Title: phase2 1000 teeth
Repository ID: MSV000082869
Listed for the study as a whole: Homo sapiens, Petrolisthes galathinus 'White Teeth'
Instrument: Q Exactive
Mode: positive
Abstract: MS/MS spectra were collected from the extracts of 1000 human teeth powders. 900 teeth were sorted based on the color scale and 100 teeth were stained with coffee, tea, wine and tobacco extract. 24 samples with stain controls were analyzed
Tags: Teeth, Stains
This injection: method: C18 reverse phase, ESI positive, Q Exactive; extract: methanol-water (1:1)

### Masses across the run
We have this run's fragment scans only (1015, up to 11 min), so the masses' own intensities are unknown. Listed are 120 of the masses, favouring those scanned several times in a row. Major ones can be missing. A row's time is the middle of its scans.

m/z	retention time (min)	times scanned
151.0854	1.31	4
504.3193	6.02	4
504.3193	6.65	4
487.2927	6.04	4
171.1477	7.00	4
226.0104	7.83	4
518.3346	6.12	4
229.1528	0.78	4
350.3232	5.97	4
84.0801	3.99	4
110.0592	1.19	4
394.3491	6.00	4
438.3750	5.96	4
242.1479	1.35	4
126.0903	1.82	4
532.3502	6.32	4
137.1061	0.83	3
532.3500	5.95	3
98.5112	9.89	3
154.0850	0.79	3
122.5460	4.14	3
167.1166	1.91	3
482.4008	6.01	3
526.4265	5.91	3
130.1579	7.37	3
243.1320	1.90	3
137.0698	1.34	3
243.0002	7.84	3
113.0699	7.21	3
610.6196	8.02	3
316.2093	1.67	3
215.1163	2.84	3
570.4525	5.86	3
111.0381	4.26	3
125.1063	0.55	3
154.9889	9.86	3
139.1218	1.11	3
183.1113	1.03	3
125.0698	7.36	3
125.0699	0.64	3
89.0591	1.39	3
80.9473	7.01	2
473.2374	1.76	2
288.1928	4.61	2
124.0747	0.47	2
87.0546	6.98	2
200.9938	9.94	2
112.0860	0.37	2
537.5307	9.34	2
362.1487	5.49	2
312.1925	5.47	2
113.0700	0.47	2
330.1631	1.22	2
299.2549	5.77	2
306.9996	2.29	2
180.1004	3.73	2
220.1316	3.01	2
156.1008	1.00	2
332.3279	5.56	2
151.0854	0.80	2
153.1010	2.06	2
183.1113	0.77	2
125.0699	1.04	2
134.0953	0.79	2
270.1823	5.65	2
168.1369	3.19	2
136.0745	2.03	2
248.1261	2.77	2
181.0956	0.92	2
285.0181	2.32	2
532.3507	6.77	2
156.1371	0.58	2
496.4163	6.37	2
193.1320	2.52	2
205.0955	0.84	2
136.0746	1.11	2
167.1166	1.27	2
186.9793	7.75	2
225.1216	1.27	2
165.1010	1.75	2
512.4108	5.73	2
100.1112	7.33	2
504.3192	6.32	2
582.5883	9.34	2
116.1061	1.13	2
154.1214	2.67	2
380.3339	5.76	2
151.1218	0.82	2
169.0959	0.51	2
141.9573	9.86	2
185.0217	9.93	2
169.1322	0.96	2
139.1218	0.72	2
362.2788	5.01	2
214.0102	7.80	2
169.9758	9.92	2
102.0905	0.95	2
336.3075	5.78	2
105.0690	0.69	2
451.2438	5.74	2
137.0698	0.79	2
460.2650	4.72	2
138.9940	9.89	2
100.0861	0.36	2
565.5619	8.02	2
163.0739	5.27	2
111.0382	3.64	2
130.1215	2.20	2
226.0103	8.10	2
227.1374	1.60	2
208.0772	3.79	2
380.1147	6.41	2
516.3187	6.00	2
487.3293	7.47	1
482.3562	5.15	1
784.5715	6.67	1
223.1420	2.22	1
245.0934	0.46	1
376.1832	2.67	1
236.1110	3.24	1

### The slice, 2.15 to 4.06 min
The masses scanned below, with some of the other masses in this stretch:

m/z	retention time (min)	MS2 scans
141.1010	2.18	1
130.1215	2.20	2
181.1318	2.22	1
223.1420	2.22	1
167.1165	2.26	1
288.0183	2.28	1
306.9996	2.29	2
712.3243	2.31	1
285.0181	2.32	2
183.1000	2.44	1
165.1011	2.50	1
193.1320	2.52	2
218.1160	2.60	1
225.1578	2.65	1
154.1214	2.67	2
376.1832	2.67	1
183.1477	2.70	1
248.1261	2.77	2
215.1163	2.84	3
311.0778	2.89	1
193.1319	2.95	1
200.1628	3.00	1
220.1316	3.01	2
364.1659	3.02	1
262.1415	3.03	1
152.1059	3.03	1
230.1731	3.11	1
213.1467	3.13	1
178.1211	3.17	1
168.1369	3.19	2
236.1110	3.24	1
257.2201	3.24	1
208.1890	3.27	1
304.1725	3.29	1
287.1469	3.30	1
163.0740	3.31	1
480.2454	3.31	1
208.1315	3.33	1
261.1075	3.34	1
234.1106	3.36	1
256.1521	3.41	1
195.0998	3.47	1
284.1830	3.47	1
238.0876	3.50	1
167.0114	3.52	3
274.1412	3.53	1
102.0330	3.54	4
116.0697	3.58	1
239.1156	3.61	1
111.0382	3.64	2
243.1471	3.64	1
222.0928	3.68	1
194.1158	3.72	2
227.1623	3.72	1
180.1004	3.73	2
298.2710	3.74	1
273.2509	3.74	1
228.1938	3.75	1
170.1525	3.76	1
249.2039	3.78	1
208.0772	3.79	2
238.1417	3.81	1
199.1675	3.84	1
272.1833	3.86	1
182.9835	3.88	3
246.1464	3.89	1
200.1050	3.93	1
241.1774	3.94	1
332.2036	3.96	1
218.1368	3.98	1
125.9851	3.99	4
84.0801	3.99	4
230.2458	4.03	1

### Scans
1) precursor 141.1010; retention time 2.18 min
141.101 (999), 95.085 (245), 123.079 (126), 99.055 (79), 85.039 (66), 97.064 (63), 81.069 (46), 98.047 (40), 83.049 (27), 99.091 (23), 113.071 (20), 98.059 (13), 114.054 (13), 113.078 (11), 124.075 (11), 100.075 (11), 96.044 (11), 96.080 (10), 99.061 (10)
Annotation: Neutral losses: C3H6 to 99.055, C4H8 to 85.039. Small ions: 113.071 C5H9N2O+, 99.091 C5H11N2+, 99.055 C4H7N2O+, 98.059 C5H8NO+, 97.064 C6H9O+, 95.085 C7H11+, 85.039 C3H5N2O+, 83.049 C5H7O+, 81.069 C6H9+.

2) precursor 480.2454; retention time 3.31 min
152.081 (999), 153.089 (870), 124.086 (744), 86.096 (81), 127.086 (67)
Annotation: Tentative formulas, best first: C27H34N3O5+ 0.57. Top candidate: [M+H]+ of C27H33N3O5. If C27H34N3O5+: fragment formulas: 152.081 C7H10N3O+, 127.086 C6H11N2O+, 124.086 C6H10N3+, 86.096 C5H12N+.

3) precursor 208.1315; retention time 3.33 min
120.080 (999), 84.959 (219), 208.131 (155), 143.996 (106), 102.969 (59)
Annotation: Best ion formula, uncertain: C12H18NO2+. (p = 0.81).
Assigned peaks: 120.080 C8H10N+ (loss of C4H8O2); 208.131 C12H18NO2+ (precursor)

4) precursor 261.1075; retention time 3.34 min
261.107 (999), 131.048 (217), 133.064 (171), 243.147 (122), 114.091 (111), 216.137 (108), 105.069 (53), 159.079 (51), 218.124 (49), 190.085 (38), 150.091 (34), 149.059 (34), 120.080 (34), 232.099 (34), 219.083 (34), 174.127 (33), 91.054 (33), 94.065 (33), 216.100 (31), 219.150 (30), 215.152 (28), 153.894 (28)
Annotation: Small ions: 114.091 C6H12NO+, 105.069 C8H9+, 94.065 C6H8N+, 91.054 C7H7+.

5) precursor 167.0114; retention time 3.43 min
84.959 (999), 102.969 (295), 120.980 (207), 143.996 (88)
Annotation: Reads as inorganic or metal-containing ion. (p = 0.80)

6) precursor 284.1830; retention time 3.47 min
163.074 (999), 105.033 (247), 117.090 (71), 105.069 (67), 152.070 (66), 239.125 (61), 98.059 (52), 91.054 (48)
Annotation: Best ion formula, uncertain: C15H26NO4+.

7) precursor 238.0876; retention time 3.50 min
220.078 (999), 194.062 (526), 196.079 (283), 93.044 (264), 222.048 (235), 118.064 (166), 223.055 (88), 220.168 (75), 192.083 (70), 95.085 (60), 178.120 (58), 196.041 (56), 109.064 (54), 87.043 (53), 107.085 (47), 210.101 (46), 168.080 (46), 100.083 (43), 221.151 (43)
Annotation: Neutral losses: H2O to 220.078, C2H2O to 196.079. Tentative formulas, best first: C12H16NO2S+ 0.72. Top candidate: [M+H]+ of C12H15NO2S. If C12H16NO2S+: fragment formulas: 220.078 C12H14NOS+, 196.041 C9H10NO2S+, 194.062 C10H12NOS+, 192.083 C11H14NS+, 168.080 C12H10N+, 118.064 C8H8N+, 109.064 C7H9O+, 107.085 C8H11+, 95.085 C7H11+, 87.043 C4H7O2+.

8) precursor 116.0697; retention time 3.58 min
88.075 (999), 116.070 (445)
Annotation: Ion C5H10NO2+, likely [M+H]+ of C5H9NO2; structure open. (p = 0.87).
Assigned peaks: 88.075 C4H10NO+ (loss of CO); 116.070 C5H10NO2+ (precursor)

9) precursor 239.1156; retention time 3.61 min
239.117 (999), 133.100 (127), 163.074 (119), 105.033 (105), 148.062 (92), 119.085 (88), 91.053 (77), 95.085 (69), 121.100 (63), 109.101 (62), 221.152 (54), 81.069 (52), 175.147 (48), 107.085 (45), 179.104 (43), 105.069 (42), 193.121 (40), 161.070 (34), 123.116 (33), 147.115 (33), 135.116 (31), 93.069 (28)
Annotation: Ion C15H15N2O+, likely [M+H]+ of C15H14N2O; structure open.

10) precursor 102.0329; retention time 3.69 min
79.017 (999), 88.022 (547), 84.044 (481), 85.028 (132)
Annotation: Composition C7H4N+; not identified further. Another ion of the same compound would help confirm this.

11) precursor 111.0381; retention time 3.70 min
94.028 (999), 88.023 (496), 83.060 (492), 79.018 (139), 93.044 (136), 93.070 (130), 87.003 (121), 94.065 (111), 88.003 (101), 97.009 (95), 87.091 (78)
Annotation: Unknown.

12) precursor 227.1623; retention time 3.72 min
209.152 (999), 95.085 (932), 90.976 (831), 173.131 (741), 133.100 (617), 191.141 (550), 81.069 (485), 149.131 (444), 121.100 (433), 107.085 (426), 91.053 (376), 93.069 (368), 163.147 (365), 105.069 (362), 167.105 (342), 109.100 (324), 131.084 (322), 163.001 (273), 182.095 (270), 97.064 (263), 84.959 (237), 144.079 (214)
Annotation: Ion C13H23O3+, likely [M+H]+ of C13H22O3; structure open. (p = 0.85).
Assigned peaks: 81.069 C6H9+; 91.053 C7H7+; 93.069 C7H9+; 95.085 C7H11+; 97.064 C6H9O+; 105.069 C8H9+; 107.085 C8H11+; 109.100 C8H13+; 121.100 C9H13+; 131.084 C10H11+; 133.100 C10H13+; 149.131 C11H17+ (loss of C2H6O3); 163.147 C12H19+ (loss of CH2O2 + H2O); 167.105 C10H15O2+ (loss of C3H8O); 173.131 C13H17+ (loss of 3 H2O); 191.141 C13H19O+ (loss of 2 H2O); 209.152 C13H21O2+ (loss of H2O)
Possible structures for C13H22O3 [M+H]+ (probability): tridecane-2,7,12-trione, CC(=O)CCCCC(=O)CCCCC(C)=O (20%); other (80%)

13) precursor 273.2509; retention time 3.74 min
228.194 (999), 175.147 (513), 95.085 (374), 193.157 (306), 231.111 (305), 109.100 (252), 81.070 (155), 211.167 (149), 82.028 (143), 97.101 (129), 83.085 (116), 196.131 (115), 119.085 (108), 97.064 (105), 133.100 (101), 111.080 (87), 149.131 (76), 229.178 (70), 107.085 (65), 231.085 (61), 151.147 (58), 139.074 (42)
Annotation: Neutral losses: C2H7N to 228.194.

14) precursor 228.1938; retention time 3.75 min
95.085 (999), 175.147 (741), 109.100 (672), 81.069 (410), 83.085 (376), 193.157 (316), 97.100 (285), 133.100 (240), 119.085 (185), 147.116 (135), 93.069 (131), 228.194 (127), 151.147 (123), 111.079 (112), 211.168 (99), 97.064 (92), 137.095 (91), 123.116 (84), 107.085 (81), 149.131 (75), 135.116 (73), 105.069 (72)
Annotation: Composition C13H26NO2+; not identified further. (p = 1.00). Likely class: Fatty Acyls.
Assigned peaks: 81.069 C6H9+; 83.085 C6H11+; 93.069 C7H9+; 95.085 C7H11+; 97.064 C6H9O+; 97.100 C7H13+; 105.069 C8H9+; 107.085 C8H11+; 109.100 C8H13+; 111.079 C7H11O+; 119.085 C9H11+; 123.116 C9H15+; 133.100 C10H13+; 135.116 C10H15+; 147.116 C11H15+; 149.131 C11H17+; 151.147 C11H19+ (loss of C2H7NO2); 175.147 C13H19+ (loss of 2 H2O + NH3); 193.157 C13H21O+ (loss of H2O + NH3); 211.168 C13H23O2+ (loss of NH3); 228.194 C13H26NO2+ (precursor)

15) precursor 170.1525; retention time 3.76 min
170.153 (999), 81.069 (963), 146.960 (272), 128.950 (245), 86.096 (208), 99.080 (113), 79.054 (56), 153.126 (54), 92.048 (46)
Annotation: Composition C10H20NO+; not identified further. (p = 0.99).
Assigned peaks: 79.054 C6H7+; 81.069 C6H9+ (loss of C4H11NO); 86.096 C5H12N+ (loss of C5H8O); 99.080 C6H11O+ (loss of C4H9N); 153.126 C10H17O+ (loss of NH3); 170.153 C10H20NO+ (precursor)

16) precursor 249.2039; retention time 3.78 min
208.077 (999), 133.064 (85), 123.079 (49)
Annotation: Best ion formula, uncertain: C13H29O4+. A better scan would help confirm this. Much of the strong signal is not assigned to this ion.

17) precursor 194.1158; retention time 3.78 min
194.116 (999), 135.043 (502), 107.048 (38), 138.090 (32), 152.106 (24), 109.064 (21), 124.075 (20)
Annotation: Composition C11H16NO2+; not identified further. (p = 0.99).
Assigned peaks: 107.048 C7H7O+ (loss of C4H9NO); 109.064 C7H9O+ (loss of C4H7NO); 124.075 C7H10NO+ (loss of C4H6O); 135.043 C8H7O2+ (loss of C3H9N); 138.090 C8H12NO+ (loss of C3H4O); 152.106 C9H14NO+ (loss of C2H2O); 194.116 C11H16NO2+ (precursor)

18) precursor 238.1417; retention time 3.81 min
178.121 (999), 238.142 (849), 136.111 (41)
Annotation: Ion C13H20NO3+, likely [M+H]+ of C13H19NO3; structure open. (p = 0.77).
Assigned peaks: 136.111 C9H14N+; 178.121 C11H16NO+ (loss of C2H4O2); 238.142 C13H20NO3+ (precursor)

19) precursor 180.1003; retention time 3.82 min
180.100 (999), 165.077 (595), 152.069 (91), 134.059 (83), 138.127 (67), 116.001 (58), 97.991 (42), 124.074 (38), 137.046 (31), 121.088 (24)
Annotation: [M+H]+ of C10H13NO2; best candidate, uncertain: ethyl 4-(methylamino)benzoate, CCOC(=O)c1ccc(NC)cc1. (p = 0.60). Likely class: Benzene and substituted derivatives.
Assigned peaks: 124.074 C7H10NO+ (loss of C3H4O); 134.059 C8H8NO+ (loss of C2H6O); 152.069 C8H10NO2+ (loss of C2H4); 165.077 C9H11NO2+•; 180.100 C10H14NO2+ (precursor)
Possible structures for C10H13NO2 [M+H]+ (probability): ethyl 4-(methylamino)benzoate, CCOC(=O)c1ccc(NC)cc1 (60%); methyl 4-(dimethylamino)benzoate, COC(=O)c1ccc(N(C)C)cc1 (4%); other (36%)

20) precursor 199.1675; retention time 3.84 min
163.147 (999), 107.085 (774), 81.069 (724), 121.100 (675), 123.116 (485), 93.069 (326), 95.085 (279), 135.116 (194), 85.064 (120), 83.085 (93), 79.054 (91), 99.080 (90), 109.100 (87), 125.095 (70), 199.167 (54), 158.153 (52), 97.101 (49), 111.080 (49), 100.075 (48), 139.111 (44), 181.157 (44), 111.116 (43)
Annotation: Ion C12H23O2+, likely [M+H]+ of C12H22O2; structure open. (p = 0.83).
Assigned peaks: 79.054 C6H7+; 81.069 C6H9+; 83.085 C6H11+; 85.064 C5H9O+; 93.069 C7H9+; 95.085 C7H11+; 97.101 C7H13+; 99.080 C6H11O+; 107.085 C8H11+; 109.100 C8H13+ (loss of C4H10O2); 111.080 C7H11O+ (loss of C5H12O); 111.116 C8H15+ (loss of C4H8O2); 121.100 C9H13+; 123.116 C9H15+ (loss of C3H8O2); 125.095 C8H13O+ (loss of C4H10O); 135.116 C10H15+; 139.111 C9H15O+ (loss of C3H8O); 163.147 C12H19+ (loss of 2 H2O); 181.157 C12H21O+ (loss of H2O); 199.167 C12H23O2+ (precursor)

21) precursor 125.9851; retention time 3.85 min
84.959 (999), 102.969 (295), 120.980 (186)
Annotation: Probably not a sample metabolite as such: calcium adduct ion, CaC3H4NO2+. (p = 0.65)

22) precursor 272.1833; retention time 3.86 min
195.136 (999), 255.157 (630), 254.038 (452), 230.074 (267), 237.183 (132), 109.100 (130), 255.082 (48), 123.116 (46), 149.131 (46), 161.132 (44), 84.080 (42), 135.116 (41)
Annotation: Ion C14H26NO4+, likely [M+NH4]+ of C14H22O4; structure open. (p = 0.94).
Assigned peaks: 109.100 C8H13+; 123.116 C9H15+; 135.116 C10H15+; 149.131 C11H17+; 161.132 C12H17+; 195.136 C12H19O2+ (loss of C2H7NO2); 255.157 C14H23O4+ (loss of NH3)

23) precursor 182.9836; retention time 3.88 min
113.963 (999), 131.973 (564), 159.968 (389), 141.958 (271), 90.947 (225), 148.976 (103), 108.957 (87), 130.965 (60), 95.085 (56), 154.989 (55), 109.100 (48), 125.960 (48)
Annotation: Reads as inorganic or metal-containing ion. (p = 0.80)

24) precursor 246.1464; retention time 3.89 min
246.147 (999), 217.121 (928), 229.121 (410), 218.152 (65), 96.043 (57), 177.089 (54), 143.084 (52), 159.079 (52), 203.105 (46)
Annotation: Composition C15H20NO2+; not identified further. (p = 0.99).
Assigned peaks: 96.043 C5H6NO+; 143.084 C11H11+; 159.079 C11H11O+ (loss of C4H9NO); 177.089 C11H13O2+ (loss of C4H7N); 203.105 C13H15O2+ (loss of C2H5N); 217.121 C14H17O2+ (loss of CH3N); 218.152 C14H20NO+ (loss of CO); 229.121 C15H17O2+ (loss of NH3); 246.147 C15H20NO2+ (precursor)

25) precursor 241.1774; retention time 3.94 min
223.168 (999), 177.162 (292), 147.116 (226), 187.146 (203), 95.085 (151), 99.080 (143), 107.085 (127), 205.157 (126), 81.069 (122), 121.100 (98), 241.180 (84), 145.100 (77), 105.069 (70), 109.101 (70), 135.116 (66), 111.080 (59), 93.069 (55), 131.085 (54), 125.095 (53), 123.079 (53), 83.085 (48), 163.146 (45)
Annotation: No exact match. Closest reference: FA 18:2;O ([M+H]+ 297.2424), shifted by -56.0626 (-C4H8). 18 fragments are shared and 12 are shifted. Formula C14H24O3, [M+H]+. Suggests C4H8 fewer (shorter chain). Treat the relationship as a lead only.
Assigned peaks: 81.069 C6H9+; 83.085 C6H11+; 93.069 C7H9+; 95.085 C7H11+; 99.080 C6H11O+; 105.069 C8H9+; 107.085 C8H11+; 109.101 C8H13+; 111.080 C7H11O+; 121.100 C9H13+; 123.079 C8H11O+; 125.095 C8H13O+; 131.085 C10H11+; 135.116 C10H15+; 145.100 C11H13+; 147.116 C11H15+; 163.146 C12H19+ (loss of C2H6O3); 177.162 C13H21+ (loss of CH2O2 + H2O); 187.146 C14H19+ (loss of 3 H2O); 205.157 C14H21O+ (loss of 2 H2O); 223.168 C14H23O2+ (loss of H2O); 241.180 C14H25O3+ (precursor)

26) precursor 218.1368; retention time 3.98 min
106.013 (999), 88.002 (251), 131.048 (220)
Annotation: Composition C10H20NO4+; not identified further. (p = 0.99).
Assigned peaks: 88.002 C2H2NO3+; 106.013 C2H4NO4+

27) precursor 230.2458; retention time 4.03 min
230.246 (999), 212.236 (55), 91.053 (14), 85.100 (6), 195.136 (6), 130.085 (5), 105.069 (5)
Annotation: Composition C14H32NO+; not identified further. (p = 0.98).
Assigned peaks: 85.100 C6H13+; 212.236 C14H30N+ (loss of H2O); 230.246 C14H32NO+ (precursor)
Possible structures for C14H31NO [M+H]+ (probability): 14-aminotetradecan-1-ol, NCCCCCCCCCCCCCCO (11%); 12-(dimethylamino)dodecan-6-ol, CCCCCC(O)CCCCCCN(C)C (4%); 1-(dimethylamino)dodecan-2-ol, CCCCCCCCCCC(O)CN(C)C (4%); other (81%)

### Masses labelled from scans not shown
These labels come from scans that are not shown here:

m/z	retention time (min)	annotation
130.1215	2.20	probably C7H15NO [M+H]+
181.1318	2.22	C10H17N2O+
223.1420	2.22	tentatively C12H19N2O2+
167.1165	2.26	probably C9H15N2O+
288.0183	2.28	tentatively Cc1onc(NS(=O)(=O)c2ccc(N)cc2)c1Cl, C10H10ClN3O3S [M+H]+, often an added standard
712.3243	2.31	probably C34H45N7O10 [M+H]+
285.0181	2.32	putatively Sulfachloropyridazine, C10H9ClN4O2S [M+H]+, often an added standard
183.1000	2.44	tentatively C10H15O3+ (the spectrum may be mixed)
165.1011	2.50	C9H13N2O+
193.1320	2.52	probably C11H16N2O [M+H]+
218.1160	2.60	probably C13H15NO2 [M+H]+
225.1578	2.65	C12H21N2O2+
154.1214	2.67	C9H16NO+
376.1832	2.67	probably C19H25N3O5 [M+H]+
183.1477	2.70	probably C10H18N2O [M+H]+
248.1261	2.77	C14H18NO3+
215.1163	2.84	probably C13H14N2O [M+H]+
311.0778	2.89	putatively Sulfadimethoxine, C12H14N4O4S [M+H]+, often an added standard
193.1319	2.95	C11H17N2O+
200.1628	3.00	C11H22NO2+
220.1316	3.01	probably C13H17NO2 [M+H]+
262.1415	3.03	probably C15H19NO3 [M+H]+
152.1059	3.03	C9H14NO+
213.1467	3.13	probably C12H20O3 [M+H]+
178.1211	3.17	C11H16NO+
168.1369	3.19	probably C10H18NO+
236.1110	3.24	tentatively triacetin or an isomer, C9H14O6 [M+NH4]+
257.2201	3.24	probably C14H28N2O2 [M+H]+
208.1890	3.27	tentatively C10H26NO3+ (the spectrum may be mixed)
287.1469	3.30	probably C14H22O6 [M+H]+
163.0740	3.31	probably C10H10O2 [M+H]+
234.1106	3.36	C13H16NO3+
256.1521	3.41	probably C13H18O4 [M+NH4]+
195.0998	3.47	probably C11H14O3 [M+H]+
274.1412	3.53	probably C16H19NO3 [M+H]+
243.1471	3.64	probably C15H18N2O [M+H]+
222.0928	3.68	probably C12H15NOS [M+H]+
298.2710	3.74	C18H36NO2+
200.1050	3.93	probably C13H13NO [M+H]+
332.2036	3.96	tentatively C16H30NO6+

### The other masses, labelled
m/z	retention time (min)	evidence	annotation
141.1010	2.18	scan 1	unassigned
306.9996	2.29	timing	probably [M+Na]+ of the molecule that gives 285.0181 (putatively Sulfachloropyridazine), often an added standard
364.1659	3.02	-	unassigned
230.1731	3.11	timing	probably [M+NH4]+ of the molecule that gives 213.1467 (C12H20O3)
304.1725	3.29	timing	probably [M+NH4]+ of the molecule that gives 287.1469 (C14H22O6)
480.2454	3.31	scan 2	unassigned
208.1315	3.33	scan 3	tentatively C12H18NO2+
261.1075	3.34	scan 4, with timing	probably [M+Na]+ of the molecule that gives 256.1521 (C13H18O4)
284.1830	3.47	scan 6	tentatively C15H26NO4+
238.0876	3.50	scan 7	unassigned
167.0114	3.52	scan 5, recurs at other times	probably an inorganic or metal-containing ion (perhaps background, or a peak's tail)
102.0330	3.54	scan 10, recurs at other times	probably C7H4N+ (perhaps background, or a peak's tail)
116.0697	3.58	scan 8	probably C5H9NO2 [M+H]+
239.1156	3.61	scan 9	probably C15H14N2O [M+H]+
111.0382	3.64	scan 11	unassigned
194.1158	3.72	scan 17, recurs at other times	C11H16NO2+ (perhaps background, or a peak's tail)
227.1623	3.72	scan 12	probably C13H22O3 [M+H]+
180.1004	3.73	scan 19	tentatively ethyl 4-(methylamino)benzoate, C10H13NO2 [M+H]+
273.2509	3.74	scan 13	unassigned
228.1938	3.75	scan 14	C13H26NO2+
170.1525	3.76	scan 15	C10H20NO+
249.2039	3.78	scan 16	tentatively C13H29O4+ (the spectrum may be mixed)
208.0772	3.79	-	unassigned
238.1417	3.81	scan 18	probably C13H19NO3 [M+H]+
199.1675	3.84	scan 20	probably C12H22O2 [M+H]+
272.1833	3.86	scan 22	probably C14H22O4 [M+NH4]+
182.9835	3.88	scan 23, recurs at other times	probably an inorganic or metal-containing ion (perhaps background, or a peak's tail)
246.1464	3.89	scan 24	C15H20NO2+
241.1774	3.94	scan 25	probably C14H24O3 [M+H]+
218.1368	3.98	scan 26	C10H20NO4+
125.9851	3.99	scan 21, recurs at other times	probably a calcium adduct ion (perhaps background, or a peak's tail)
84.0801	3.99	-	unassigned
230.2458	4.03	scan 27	C14H32NO+

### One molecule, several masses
- At 2.32 min, 2 masses probably come from one molecule, putatively Sulfachloropyridazine (C10H9ClN4O2S), often an added standard: 285.0181 [M+H]+ and 306.9996 [M+Na]+.
- At 3.13 min, 2 masses probably come from one molecule, C12H20O3: 213.1467 [M+H]+ and 230.1731 [M+NH4]+.
- At 3.30 min, 2 masses probably come from one molecule, C14H22O6: 287.1469 [M+H]+ and 304.1725 [M+NH4]+.
- At 3.41 min, 2 masses probably come from one molecule, C13H18O4: 256.1521 [M+NH4]+ and 261.1075 [M+Na]+.